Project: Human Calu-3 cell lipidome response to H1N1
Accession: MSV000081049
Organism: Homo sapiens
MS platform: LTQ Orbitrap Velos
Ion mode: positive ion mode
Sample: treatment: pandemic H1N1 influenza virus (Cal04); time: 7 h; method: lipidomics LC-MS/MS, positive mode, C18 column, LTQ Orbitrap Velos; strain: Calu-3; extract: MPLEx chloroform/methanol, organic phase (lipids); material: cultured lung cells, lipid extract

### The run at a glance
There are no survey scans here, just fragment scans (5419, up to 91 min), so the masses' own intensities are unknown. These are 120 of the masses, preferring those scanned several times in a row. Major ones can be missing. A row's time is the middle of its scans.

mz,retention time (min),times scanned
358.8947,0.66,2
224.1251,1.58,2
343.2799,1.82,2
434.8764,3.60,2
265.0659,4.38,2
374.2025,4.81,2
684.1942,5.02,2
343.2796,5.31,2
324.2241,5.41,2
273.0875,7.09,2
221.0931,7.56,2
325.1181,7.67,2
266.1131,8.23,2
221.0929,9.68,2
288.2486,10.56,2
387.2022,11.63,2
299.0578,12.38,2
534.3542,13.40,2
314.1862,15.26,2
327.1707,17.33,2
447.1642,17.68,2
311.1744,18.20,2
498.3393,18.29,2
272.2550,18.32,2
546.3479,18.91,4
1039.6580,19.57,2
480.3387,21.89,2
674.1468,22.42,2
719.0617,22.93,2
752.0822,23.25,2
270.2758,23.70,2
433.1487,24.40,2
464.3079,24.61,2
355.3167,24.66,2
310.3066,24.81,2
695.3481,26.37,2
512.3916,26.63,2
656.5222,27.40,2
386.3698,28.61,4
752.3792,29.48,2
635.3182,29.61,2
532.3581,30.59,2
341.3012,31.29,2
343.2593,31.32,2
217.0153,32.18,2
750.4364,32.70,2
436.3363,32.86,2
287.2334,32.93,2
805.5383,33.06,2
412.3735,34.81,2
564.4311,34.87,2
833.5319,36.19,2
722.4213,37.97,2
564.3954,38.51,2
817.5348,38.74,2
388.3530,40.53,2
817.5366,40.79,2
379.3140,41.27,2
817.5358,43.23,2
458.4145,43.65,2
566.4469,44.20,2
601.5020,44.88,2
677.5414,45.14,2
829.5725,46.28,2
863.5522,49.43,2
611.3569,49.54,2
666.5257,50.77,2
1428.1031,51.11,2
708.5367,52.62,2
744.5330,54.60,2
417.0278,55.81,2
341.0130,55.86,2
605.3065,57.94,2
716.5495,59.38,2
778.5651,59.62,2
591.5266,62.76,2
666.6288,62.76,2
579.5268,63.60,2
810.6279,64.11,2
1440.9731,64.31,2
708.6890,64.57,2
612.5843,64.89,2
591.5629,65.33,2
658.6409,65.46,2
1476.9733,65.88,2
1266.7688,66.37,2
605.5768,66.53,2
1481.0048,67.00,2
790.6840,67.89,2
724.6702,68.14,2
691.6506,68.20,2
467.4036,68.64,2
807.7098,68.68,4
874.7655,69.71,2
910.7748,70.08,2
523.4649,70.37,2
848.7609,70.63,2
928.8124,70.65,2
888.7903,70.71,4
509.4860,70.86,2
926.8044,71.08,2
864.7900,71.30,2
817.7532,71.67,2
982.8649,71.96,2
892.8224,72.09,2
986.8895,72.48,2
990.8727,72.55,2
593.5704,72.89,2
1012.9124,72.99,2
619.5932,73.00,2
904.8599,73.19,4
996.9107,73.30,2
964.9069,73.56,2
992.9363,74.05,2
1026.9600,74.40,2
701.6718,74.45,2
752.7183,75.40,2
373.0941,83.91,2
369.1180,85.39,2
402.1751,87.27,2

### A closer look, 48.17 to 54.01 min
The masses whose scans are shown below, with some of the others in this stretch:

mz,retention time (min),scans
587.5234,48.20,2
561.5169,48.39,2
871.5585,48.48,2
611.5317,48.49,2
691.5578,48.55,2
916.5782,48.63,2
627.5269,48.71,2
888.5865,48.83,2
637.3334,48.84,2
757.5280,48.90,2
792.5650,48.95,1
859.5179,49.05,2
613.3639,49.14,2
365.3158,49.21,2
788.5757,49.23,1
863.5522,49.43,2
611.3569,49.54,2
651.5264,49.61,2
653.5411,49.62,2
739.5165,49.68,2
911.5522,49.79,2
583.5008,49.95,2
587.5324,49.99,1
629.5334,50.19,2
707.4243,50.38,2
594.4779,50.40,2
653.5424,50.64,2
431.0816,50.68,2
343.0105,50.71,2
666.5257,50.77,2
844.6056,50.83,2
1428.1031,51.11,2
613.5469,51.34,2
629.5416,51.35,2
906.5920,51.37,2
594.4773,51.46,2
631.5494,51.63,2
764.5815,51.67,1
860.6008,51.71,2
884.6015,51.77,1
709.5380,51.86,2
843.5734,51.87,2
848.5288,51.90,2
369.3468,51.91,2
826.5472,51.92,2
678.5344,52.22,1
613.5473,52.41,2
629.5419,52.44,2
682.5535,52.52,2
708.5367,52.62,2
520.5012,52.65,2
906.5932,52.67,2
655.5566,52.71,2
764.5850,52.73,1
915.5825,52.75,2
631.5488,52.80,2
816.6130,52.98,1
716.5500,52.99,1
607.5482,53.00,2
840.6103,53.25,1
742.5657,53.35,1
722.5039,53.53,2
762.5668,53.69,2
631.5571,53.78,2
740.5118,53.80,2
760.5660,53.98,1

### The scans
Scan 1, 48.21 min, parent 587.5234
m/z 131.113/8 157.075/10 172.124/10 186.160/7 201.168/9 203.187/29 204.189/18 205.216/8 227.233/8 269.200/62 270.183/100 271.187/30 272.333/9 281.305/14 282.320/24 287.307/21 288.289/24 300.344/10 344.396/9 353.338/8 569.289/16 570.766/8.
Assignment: Small ions: 157.075 C10H9N2+.

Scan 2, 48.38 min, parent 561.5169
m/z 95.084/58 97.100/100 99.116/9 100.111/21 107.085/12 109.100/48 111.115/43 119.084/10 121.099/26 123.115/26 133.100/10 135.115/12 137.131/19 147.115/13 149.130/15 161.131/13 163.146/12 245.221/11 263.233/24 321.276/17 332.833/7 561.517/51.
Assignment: Small ions: 133.100 C10H13+, 107.085 C8H11+.

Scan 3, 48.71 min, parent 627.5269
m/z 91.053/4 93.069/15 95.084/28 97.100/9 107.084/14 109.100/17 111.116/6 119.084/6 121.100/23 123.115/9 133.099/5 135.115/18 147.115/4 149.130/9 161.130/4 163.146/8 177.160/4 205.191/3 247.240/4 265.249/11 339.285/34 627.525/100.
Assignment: Ion formula probably C41H69O4+. What was isolated is the M+2 isotope of that ion.

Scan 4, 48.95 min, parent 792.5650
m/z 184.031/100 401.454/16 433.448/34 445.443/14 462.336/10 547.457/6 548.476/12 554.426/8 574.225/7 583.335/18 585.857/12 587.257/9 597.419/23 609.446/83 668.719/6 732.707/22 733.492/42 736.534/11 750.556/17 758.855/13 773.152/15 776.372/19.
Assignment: Mass differences fit C2H2O to 750.556, C3H9N to 733.492.

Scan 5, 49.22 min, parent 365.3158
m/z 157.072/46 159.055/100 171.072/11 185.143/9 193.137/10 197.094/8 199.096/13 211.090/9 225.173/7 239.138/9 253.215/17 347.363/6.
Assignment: Ion formula probably C22H41N2O2+.

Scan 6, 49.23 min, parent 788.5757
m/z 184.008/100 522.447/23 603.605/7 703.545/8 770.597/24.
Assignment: Ion formula probably C43H83NO9P+. This scan alone may not settle the call. (p = 0.72).
Assigned peaks: 603.605 C41H79O2+

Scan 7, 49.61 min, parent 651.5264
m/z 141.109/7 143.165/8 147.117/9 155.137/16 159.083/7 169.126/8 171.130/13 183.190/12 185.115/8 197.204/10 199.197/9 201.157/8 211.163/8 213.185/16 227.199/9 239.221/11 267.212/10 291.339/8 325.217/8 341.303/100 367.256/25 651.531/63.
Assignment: Small ions: 147.117 C11H15+.

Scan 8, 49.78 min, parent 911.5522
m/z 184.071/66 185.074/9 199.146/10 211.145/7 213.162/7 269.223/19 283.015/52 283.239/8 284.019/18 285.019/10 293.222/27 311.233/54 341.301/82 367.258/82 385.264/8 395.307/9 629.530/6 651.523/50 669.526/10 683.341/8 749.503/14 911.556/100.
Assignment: Mass differences fit C6H10O5 to 749.503.

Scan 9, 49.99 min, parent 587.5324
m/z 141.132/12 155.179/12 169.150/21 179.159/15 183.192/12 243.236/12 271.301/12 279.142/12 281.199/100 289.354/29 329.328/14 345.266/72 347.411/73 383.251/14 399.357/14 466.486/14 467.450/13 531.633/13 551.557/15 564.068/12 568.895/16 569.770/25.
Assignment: Mass differences fit HCl to 551.557. Small ions: 155.179 C11H23+.

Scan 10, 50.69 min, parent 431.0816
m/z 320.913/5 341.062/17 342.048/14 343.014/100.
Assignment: Reads as inorganic or metal-containing ion. This scan alone may not settle the call. (p = 0.67)

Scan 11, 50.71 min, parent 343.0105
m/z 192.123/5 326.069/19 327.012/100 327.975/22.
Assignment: Reads as inorganic or metal-containing ion. This scan alone may not settle the call. (p = 0.78)

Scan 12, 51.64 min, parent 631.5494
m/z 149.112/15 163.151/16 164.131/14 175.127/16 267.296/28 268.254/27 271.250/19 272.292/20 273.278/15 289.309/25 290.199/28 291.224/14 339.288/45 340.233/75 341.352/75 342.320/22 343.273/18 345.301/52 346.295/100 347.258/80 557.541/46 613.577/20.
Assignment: No annotation.

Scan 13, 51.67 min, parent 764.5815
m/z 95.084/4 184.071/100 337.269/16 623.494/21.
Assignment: Ion formula probably C41H83NO9P+. This scan alone may not settle the call.

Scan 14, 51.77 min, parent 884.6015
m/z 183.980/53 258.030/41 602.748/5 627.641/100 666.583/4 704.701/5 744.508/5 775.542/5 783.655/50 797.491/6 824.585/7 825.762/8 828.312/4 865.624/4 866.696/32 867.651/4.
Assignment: Ion formula probably C48H87NO11P+. This scan alone may not settle the call. (p = 0.71).
Assigned peaks: 627.641 C44H83O+

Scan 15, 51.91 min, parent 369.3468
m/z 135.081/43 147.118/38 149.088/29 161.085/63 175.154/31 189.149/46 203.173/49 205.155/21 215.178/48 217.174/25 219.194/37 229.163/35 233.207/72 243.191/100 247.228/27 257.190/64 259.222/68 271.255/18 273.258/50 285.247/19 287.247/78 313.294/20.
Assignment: Small ions: 135.081 C9H11O+.

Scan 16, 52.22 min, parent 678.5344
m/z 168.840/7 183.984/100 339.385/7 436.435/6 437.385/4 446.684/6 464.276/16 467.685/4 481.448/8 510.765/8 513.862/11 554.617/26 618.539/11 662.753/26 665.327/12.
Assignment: Reads as inorganic or metal-containing ion. (p = 0.65)

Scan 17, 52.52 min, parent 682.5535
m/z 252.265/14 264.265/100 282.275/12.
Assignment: Reads as inorganic or metal-containing ion. This scan alone may not settle the call. (p = 0.78)

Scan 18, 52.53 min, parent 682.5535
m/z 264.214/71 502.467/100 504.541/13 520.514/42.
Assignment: Reads as inorganic or metal-containing ion. This scan alone may not settle the call. (p = 0.78)

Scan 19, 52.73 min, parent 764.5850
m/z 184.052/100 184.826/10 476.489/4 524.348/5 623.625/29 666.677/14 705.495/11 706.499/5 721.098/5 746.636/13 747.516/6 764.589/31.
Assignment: A weak lead: PS O-35:0, C41H82NO9P, [M+H]+. This scan alone may not settle the call. (p = 0.64)

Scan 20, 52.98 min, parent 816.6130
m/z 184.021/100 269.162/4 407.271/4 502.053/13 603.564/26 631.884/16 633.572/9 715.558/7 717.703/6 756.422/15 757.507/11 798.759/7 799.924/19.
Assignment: Ion formula probably C45H87NO9P+. This scan alone may not settle the call.

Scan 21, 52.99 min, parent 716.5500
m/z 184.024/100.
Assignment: Ion formula probably C38H78NNaO7P+. What was isolated is the M+2 isotope of that ion.

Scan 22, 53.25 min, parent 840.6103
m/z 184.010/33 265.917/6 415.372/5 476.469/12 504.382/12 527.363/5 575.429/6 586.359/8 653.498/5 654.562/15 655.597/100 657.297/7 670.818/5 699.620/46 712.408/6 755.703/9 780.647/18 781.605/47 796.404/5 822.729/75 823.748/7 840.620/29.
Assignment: A weak lead: PS O-41:4, C47H86NO9P, [M+H]+.

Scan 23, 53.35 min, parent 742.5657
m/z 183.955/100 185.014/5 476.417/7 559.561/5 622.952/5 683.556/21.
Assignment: Ion formula probably C40H80NNaO7P+. What was isolated is the M+2 isotope of that ion.

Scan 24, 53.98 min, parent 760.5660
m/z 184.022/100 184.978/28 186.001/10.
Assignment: Ion formula probably C42H81NO8P+. What was isolated is the M+2 isotope of that ion.

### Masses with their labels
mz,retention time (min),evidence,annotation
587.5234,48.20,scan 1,unknown
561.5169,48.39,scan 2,unknown
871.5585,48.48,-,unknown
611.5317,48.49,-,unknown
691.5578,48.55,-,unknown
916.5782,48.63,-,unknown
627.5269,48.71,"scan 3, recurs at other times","perhaps an isotope peak of C41H69O4+ (perhaps background, or a peak's tail)"
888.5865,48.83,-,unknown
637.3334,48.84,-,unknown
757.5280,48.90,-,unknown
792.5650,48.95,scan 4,unknown
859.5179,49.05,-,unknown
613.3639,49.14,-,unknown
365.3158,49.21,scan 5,tentatively C22H41N2O2+
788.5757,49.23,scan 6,tentatively C43H83NO9P+
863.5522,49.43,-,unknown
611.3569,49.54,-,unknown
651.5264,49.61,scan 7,unknown
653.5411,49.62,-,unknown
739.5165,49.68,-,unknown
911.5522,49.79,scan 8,unknown
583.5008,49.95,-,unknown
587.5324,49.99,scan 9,unknown
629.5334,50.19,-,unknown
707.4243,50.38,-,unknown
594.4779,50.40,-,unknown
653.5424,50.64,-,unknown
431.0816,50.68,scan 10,probably an inorganic or metal-containing ion
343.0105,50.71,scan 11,probably an inorganic or metal-containing ion
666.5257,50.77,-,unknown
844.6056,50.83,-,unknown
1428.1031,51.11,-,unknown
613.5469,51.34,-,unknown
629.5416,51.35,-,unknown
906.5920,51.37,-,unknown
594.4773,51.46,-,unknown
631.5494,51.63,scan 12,unknown
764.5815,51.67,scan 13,tentatively C41H83NO9P+
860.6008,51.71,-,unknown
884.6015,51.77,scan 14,tentatively C48H87NO11P+
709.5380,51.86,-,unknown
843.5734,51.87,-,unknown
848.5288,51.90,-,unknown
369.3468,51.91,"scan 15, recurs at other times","unknown (perhaps background, or a peak's tail)"
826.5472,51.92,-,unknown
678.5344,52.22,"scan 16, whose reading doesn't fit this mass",unknown
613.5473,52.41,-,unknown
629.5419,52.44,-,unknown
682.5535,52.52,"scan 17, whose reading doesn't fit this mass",unknown
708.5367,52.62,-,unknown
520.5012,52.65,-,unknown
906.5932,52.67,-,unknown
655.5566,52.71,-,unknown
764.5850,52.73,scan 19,"tentatively PS O-35:0, C41H82NO9P [M+H]+"
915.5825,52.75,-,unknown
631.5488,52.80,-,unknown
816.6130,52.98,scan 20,tentatively C45H87NO9P+
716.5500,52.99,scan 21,perhaps an isotope peak of C38H78NNaO7P+
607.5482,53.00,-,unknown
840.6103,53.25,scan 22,"tentatively PS O-41:4, C47H86NO9P [M+H]+"
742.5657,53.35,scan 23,perhaps an isotope peak of C40H80NNaO7P+
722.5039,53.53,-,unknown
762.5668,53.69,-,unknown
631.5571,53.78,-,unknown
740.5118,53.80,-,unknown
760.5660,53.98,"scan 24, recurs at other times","perhaps an isotope peak of C42H81NO8P+ (perhaps background, or a peak's tail)"